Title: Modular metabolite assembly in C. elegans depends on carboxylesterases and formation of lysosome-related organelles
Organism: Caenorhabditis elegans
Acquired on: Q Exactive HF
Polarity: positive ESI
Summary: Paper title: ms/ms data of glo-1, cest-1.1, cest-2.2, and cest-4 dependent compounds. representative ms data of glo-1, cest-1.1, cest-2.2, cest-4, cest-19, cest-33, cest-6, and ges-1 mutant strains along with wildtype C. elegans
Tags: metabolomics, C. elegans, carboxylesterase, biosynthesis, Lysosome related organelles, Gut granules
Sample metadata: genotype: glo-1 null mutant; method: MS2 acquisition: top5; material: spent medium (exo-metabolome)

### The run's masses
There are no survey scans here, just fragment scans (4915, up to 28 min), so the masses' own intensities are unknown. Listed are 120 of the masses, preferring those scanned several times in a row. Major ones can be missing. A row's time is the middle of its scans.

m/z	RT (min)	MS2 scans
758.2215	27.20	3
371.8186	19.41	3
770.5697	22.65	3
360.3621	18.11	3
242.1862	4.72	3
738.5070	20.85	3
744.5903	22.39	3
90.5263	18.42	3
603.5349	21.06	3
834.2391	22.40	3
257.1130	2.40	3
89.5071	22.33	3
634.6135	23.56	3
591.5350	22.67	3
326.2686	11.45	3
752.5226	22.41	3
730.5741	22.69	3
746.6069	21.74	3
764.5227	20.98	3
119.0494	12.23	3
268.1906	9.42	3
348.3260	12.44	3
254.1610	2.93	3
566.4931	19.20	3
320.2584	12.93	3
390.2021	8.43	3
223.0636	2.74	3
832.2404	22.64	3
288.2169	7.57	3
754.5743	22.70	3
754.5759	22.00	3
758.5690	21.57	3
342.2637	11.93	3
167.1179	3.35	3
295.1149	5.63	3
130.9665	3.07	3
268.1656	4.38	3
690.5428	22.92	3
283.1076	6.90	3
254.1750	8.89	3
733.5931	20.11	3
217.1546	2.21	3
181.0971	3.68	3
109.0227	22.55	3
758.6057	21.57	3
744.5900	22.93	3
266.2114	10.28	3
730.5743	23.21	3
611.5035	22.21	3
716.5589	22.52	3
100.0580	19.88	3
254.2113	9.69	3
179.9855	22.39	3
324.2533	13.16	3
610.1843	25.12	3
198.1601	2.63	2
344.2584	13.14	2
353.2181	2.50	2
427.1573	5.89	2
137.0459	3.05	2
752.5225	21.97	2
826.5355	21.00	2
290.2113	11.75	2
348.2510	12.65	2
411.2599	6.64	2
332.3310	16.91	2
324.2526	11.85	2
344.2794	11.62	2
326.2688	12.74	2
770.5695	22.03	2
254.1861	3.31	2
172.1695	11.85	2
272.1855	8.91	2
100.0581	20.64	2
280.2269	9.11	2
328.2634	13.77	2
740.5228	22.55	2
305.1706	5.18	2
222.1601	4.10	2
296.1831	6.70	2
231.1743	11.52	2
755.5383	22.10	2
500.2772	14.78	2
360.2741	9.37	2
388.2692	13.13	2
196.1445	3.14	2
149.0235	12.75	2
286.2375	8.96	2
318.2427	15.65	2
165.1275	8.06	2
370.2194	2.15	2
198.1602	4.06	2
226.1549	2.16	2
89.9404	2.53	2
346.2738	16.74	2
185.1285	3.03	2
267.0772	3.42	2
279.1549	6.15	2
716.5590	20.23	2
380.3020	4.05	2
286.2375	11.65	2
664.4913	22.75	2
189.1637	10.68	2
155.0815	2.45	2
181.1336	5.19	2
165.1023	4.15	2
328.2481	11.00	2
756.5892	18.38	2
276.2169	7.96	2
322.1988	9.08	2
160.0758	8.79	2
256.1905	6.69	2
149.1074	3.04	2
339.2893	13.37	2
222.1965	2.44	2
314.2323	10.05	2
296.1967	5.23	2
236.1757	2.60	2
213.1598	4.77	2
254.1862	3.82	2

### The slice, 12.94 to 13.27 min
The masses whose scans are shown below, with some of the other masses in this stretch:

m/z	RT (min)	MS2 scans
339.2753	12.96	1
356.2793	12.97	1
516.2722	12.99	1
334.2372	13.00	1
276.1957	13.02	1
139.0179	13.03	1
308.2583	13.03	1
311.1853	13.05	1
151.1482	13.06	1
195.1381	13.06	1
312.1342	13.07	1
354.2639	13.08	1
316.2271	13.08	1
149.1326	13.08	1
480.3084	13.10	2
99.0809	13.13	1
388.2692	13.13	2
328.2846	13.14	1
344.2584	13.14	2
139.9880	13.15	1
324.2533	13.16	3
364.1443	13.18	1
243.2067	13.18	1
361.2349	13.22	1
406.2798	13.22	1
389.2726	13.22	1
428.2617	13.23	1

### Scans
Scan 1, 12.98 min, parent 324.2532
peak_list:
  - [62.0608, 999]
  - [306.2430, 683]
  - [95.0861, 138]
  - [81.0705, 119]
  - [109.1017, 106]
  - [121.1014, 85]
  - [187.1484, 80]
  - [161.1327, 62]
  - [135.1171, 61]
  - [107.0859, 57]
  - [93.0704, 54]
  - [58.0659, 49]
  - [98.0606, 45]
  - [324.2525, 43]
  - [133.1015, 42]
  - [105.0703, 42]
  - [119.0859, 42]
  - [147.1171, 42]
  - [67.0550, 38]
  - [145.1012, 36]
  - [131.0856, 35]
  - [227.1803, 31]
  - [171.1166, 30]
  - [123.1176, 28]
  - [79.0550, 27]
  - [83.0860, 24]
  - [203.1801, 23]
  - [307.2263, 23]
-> Ion formula C19H34NO3+; adduct and structure open.
Peak assignments:
- 58.0659 = C3H8N+
- 62.0608 = C2H8NO+
- 81.0705 = C6H9+
- 93.0704 = C7H9+
- 95.0861 = C7H11+
- 98.0606 = C5H8NO+
- 105.0703 = C8H9+
- 107.0859 = C8H11+
- 109.1017 = C8H13+
- 119.0859 = C9H11+
- 121.1014 = C9H13+
- 133.1015 = C10H13+
- 135.1171 = C10H15+
- 147.1171 = C11H15+
- 161.1327 = C12H17+
- 324.2525 = C19H34NO3+ (precursor)

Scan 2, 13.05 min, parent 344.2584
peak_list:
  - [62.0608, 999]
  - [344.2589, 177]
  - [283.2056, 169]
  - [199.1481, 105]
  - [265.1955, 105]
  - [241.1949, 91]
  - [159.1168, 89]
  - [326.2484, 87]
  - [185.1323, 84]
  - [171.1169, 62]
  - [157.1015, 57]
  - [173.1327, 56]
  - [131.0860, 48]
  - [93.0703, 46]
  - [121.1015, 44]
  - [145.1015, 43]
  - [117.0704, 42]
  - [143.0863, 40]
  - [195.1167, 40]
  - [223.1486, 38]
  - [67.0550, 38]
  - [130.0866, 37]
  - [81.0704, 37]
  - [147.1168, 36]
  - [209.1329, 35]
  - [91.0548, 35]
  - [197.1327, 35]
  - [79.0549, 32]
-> Lipid: NAE 20:6 (C22H33NO2, [M+H]+).
Peak assignments:
- 62.0608 = C2H8NO+
- 93.0703 = C7H9+
- 117.0704 = C9H9+
- 121.1015 = C9H13+
- 131.0860 = C10H11+
- 145.1015 = C11H13+
- 157.1015 = C12H13+
- 159.1168 = C12H15+
- 171.1169 = C13H15+
- 173.1327 = C13H17+
- 185.1323 = C14H17+
- 199.1481 = C15H19+
- 265.1955 = C20H25+
- 326.2484 = C22H32NO+ (H2O lost)
- 344.2589 = C22H34NO2+ (precursor)

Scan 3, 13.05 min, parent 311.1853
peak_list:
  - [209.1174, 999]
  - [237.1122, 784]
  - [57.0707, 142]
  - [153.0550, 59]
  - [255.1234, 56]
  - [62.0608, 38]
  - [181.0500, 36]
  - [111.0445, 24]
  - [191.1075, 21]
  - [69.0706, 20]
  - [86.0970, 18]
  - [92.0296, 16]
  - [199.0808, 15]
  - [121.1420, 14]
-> Ion C17H27O5+, likely [M+H]+ of C17H26O5; structure open.
Peak assignments:
- 57.0707 = C4H9+
- 153.0550 = C8H9O3+
- 209.1174 = C12H17O3+
- 237.1122 = C13H17O4+ (C4H10O lost)
- 255.1234 = C13H19O5+ (C4H8 lost)

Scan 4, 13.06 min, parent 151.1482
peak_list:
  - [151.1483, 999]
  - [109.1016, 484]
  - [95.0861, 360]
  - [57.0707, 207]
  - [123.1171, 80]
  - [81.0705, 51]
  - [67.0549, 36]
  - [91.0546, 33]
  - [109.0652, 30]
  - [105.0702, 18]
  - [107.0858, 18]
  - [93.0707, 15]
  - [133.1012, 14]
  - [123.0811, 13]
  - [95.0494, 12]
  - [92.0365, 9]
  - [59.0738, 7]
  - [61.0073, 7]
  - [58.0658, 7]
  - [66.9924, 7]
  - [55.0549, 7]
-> Ion formula C11H19+; adduct and structure open.
Peak assignments:
- 57.0707 = C4H9+ (C7H10 lost)
- 67.0549 = C5H7+ (C6H12 lost)
- 81.0705 = C6H9+ (C5H10 lost)
- 95.0861 = C7H11+ (C4H8 lost)
- 109.1016 = C8H13+ (C3H6 lost)
- 123.1171 = C9H15+ (C2H4 lost)
- 151.1483 = C11H19+ (precursor)

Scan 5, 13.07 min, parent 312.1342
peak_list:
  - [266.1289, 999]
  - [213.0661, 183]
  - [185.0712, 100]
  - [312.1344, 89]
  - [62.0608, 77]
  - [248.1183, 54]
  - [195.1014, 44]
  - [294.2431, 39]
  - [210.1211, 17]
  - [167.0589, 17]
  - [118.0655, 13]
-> Ion C17H18N3O3+, likely [M+H]+ of C17H17N3O3; structure open.

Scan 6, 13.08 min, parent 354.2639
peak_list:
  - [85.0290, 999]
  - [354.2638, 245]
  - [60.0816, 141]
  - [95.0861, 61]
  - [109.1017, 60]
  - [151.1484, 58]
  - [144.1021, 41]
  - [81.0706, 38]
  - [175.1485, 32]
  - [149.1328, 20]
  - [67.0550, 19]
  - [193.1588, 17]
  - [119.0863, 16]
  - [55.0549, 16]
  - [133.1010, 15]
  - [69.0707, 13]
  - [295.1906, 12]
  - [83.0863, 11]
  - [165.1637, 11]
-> [M+H]+ of CAR 13:2, C20H35NO4 (rule-based lipid annotation).
Peak assignments:
- 60.0816 = C3H10N+
- 85.0290 = C4H5O2+
- 95.0861 = C7H11+
- 109.1017 = C8H13+
- 144.1021 = C7H14NO2+
- 151.1484 = C11H19+
- 354.2638 = C20H36NO4+ (precursor)

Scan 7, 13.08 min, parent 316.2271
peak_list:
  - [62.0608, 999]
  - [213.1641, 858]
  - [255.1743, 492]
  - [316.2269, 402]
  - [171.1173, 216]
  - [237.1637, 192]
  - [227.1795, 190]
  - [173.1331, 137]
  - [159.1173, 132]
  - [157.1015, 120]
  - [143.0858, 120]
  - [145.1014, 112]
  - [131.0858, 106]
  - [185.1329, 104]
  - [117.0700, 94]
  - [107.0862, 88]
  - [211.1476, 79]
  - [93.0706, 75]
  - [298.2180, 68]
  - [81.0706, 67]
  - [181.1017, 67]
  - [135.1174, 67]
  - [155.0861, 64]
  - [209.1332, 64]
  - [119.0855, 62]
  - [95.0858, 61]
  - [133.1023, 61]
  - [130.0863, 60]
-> Ion formula C20H30NO2+; adduct and structure open.
Peak assignments:
- 62.0608 = C2H8NO+
- 81.0706 = C6H9+
- 93.0706 = C7H9+
- 95.0858 = C7H11+
- 107.0862 = C8H11+
- 117.0700 = C9H9+
- 119.0855 = C9H11+
- 130.0863 = C6H12NO2+
- 131.0858 = C10H11+
- 133.1023 = C10H13+
- 135.1174 = C10H15+
- 143.0858 = C11H11+
- 145.1014 = C11H13+
- 155.0861 = C12H11+
- 157.1015 = C12H13+
- 159.1173 = C12H15+
- 171.1173 = C13H15+
- 173.1331 = C13H17+
- 185.1329 = C14H17+
- 213.1641 = C16H21+
- 227.1795 = C17H23+ (C3H7NO2 lost)
- 298.2180 = C20H28NO+ (H2O lost)
- 316.2269 = C20H30NO2+ (precursor)

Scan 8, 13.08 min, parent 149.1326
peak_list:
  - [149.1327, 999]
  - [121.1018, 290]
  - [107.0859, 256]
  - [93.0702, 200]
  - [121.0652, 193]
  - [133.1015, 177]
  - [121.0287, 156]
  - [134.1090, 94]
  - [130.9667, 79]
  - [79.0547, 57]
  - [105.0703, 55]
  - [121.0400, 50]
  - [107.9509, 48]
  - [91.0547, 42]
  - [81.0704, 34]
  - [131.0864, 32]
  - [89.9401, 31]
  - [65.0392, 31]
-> Ion formula C11H17+; adduct and structure open.
Peak assignments:
- 65.0392 = C5H5+ (C6H12 lost)
- 79.0547 = C6H7+ (C5H10 lost)
- 81.0704 = C6H9+ (C5H8 lost)
- 91.0547 = C7H7+ (C4H10 lost)
- 93.0702 = C7H9+ (C4H8 lost)
- 105.0703 = C8H9+ (C3H8 lost)
- 107.0859 = C8H11+ (C3H6 lost)
- 121.1018 = C9H13+ (C2H4 lost)
- 133.1015 = C10H13+ (CH4 lost)
- 134.1090 = C10H14+•
- 149.1327 = C11H17+ (precursor)

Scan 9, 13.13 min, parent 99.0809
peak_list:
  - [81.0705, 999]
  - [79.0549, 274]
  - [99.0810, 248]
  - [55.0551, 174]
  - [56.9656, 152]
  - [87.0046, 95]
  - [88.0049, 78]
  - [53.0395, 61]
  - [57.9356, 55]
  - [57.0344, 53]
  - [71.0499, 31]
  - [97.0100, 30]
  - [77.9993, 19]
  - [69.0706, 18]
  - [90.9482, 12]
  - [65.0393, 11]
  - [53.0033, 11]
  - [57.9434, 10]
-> Ion C6H11O+, likely [M+H]+ of C6H10O; structure open.
Peak assignments:
- 53.0395 = C4H5+ (C2H6O lost)
- 55.0551 = C4H7+ (C2H4O lost)
- 57.0344 = C3H5O+ (C3H6 lost)
- 81.0705 = C6H9+ (H2O lost)
- 99.0810 = C6H11O+ (precursor)
Ranked candidates for C6H10O [M+H]+:
- Cyclohexanone, O=C1CCCCC1 (0.10)
- none of these (0.90)

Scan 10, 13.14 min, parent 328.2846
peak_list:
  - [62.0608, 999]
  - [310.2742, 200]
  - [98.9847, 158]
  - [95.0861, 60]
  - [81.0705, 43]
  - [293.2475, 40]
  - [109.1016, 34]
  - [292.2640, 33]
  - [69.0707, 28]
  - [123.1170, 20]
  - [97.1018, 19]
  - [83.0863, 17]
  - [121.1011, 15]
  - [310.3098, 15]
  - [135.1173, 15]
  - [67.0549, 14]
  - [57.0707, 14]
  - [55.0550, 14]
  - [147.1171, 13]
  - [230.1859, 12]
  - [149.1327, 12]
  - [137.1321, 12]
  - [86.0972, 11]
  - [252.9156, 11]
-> Tentatively the lipid NAE 17:1;O (C19H37NO3, [M+H]+).
Peak assignments:
- 62.0608 = C2H8NO+
- 81.0705 = C6H9+
- 95.0861 = C7H11+

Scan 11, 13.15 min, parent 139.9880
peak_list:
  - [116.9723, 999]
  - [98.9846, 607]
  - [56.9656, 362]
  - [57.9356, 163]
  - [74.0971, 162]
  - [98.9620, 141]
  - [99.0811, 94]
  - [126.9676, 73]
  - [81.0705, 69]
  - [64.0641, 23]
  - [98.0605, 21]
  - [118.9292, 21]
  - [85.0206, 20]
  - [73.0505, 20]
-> Reads as inorganic or metal-containing ion.

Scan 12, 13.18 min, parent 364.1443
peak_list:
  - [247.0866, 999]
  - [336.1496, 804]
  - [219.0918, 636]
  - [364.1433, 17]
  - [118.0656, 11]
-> Ion C24H18N3O+, likely [M+H]+ of C24H17N3O; structure open.

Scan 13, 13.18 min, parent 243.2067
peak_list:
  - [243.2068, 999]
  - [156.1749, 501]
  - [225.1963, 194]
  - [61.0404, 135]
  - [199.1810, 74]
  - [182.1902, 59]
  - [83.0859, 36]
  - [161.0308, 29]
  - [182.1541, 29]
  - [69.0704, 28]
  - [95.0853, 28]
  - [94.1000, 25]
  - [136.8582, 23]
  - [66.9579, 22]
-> Ion formula C13H27N2O2+; adduct and structure open.
Peak assignments:
- 69.0704 = C5H9+
- 83.0859 = C6H11+
- 95.0853 = C7H11+
- 156.1749 = C10H22N+ (C3H5NO2 lost)
- 182.1541 = C11H20NO+ (C2H7NO lost)
- 182.1902 = C12H24N+ (CH3NO2 lost)
- 199.1810 = C11H23N2O+ (C2H4O lost)
- 225.1963 = C13H25N2O+ (H2O lost)
- 243.2068 = C13H27N2O2+ (precursor)

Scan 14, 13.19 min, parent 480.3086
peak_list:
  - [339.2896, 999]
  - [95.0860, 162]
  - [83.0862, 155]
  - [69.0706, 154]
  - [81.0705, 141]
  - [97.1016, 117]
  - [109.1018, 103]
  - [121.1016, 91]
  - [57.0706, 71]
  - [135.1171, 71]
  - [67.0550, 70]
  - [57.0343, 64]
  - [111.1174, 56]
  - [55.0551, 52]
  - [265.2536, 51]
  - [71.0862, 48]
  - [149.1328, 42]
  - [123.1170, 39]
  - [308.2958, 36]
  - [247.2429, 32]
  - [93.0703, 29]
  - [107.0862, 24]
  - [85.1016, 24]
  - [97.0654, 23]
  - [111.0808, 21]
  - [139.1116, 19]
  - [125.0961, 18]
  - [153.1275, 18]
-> [M+H]+ of LPE 18:1, C23H46NO7P (rule-based lipid annotation). The chain is known only by its carbons and double bonds.
Peak assignments:
- 55.0551 = C4H7+
- 57.0343 = C3H5O+
- 57.0706 = C4H9+
- 67.0550 = C5H7+
- 69.0706 = C5H9+
- 71.0862 = C5H11+
- 81.0705 = C6H9+
- 83.0862 = C6H11+
- 95.0860 = C7H11+
- 97.1016 = C7H13+
- 109.1018 = C8H13+
- 111.1174 = C8H15+
- 121.1016 = C9H13+
- 135.1171 = C10H15+
- 149.1328 = C11H17+
- 265.2536 = C18H33O+

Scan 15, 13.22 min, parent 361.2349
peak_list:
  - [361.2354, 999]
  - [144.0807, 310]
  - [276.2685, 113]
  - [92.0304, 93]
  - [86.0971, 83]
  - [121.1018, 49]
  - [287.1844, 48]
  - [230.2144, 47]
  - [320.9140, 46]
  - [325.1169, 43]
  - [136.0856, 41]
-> Low-mass fragments fit 121.1018 C9H13+, 86.0971 C5H12N+.

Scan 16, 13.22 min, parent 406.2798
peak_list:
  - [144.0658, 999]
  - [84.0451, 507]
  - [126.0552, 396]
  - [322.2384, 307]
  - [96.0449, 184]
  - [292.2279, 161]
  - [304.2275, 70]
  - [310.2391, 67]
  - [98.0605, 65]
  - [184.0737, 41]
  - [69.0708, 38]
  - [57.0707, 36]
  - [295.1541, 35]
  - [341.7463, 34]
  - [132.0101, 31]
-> Ion formula C20H40NO7+; adduct and structure open.
Peak assignments:
- 84.0451 = C4H6NO+
- 96.0449 = C5H6NO+
- 98.0605 = C5H8NO+
- 126.0552 = C6H8NO2+
- 144.0658 = C6H10NO3+
- 292.2279 = C18H30NO2+
- 304.2275 = C19H30NO2+
- 310.2391 = C18H32NO3+
- 322.2384 = C19H32NO3+

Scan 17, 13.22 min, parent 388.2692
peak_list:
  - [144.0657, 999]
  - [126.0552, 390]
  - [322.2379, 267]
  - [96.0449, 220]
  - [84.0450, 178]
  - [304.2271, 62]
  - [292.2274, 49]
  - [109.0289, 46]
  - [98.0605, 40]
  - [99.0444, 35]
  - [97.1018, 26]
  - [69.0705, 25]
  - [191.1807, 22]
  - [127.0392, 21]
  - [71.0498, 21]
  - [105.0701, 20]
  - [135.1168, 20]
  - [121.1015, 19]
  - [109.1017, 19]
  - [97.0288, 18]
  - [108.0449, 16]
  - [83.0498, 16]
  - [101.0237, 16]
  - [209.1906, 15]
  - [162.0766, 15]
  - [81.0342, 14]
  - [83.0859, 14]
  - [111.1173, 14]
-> Ion formula C20H38NO6+; adduct and structure open.
Peak assignments:
- 84.0450 = C4H6NO+
- 96.0449 = C5H6NO+
- 109.0289 = C6H5O2+
- 126.0552 = C6H8NO2+
- 144.0657 = C6H10NO3+

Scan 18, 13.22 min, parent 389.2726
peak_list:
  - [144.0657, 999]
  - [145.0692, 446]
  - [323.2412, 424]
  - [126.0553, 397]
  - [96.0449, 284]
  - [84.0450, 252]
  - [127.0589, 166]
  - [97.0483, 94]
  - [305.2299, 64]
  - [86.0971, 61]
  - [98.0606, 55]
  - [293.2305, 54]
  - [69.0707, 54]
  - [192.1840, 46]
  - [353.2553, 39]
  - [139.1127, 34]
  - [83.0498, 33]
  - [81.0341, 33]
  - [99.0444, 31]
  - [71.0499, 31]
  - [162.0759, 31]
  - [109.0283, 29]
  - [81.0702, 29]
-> Ion C20H38NO6+, likely [M+H-H2O]+ of C20H39NO7; structure open. What was isolated is the M+1 isotope of that ion.

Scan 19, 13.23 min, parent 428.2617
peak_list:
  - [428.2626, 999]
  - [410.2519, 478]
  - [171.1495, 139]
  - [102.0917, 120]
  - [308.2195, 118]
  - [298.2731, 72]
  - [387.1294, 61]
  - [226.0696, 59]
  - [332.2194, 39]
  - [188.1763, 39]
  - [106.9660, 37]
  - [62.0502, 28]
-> Ion C20H39NNaO7+, likely [M+Na]+ of C20H39NO7; structure open. Another ion of the same compound would help confirm this.
Peak assignments:
- 102.0917 = C5H12NO+
- 226.0696 = C8H13NNaO5+
- 410.2519 = C20H37NNaO6+ (H2O lost)
- 428.2626 = C20H39NNaO7+ (precursor)

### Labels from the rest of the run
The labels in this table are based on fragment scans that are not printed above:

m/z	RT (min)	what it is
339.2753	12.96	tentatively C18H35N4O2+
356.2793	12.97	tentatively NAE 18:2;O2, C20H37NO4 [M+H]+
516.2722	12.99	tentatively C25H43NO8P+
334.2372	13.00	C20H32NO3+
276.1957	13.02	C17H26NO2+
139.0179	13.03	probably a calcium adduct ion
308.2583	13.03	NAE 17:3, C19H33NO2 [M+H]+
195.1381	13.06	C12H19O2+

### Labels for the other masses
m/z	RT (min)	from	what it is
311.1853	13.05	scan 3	probably C17H26O5 [M+H]+
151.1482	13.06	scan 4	C11H19+
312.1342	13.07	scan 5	probably C17H17N3O3 [M+H]+
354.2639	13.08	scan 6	CAR 13:2, C20H35NO4 [M+H]+
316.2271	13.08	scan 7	C20H30NO2+
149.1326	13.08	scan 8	C11H17+
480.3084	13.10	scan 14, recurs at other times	LPE 18:1, C23H46NO7P [M+H]+ (perhaps background, or a peak's tail)
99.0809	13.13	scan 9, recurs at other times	probably C6H10O [M+H]+ (perhaps background, or a peak's tail)
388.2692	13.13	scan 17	C20H38NO6+
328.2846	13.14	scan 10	tentatively NAE 17:1;O, C19H37NO3 [M+H]+
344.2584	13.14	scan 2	NAE 20:6, C22H33NO2 [M+H]+
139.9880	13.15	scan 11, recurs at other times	probably an inorganic or metal-containing ion (perhaps background, or a peak's tail)
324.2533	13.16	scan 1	C19H34NO3+
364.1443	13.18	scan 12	probably C24H17N3O [M+H]+
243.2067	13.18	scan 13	C13H27N2O2+
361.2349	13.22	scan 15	unknown
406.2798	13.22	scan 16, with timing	probably [M+H]+ of the molecule that gives 428.2617 (C20H39NO7)
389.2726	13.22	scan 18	perhaps an isotope peak of C20H38NO6+
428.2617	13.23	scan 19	probably C20H39NO7 [M+Na]+

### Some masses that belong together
- At 13.23 min, 2 masses probably come from one molecule, C20H39NO7: 428.2617 [M+Na]+ and 406.2798 [M+H]+.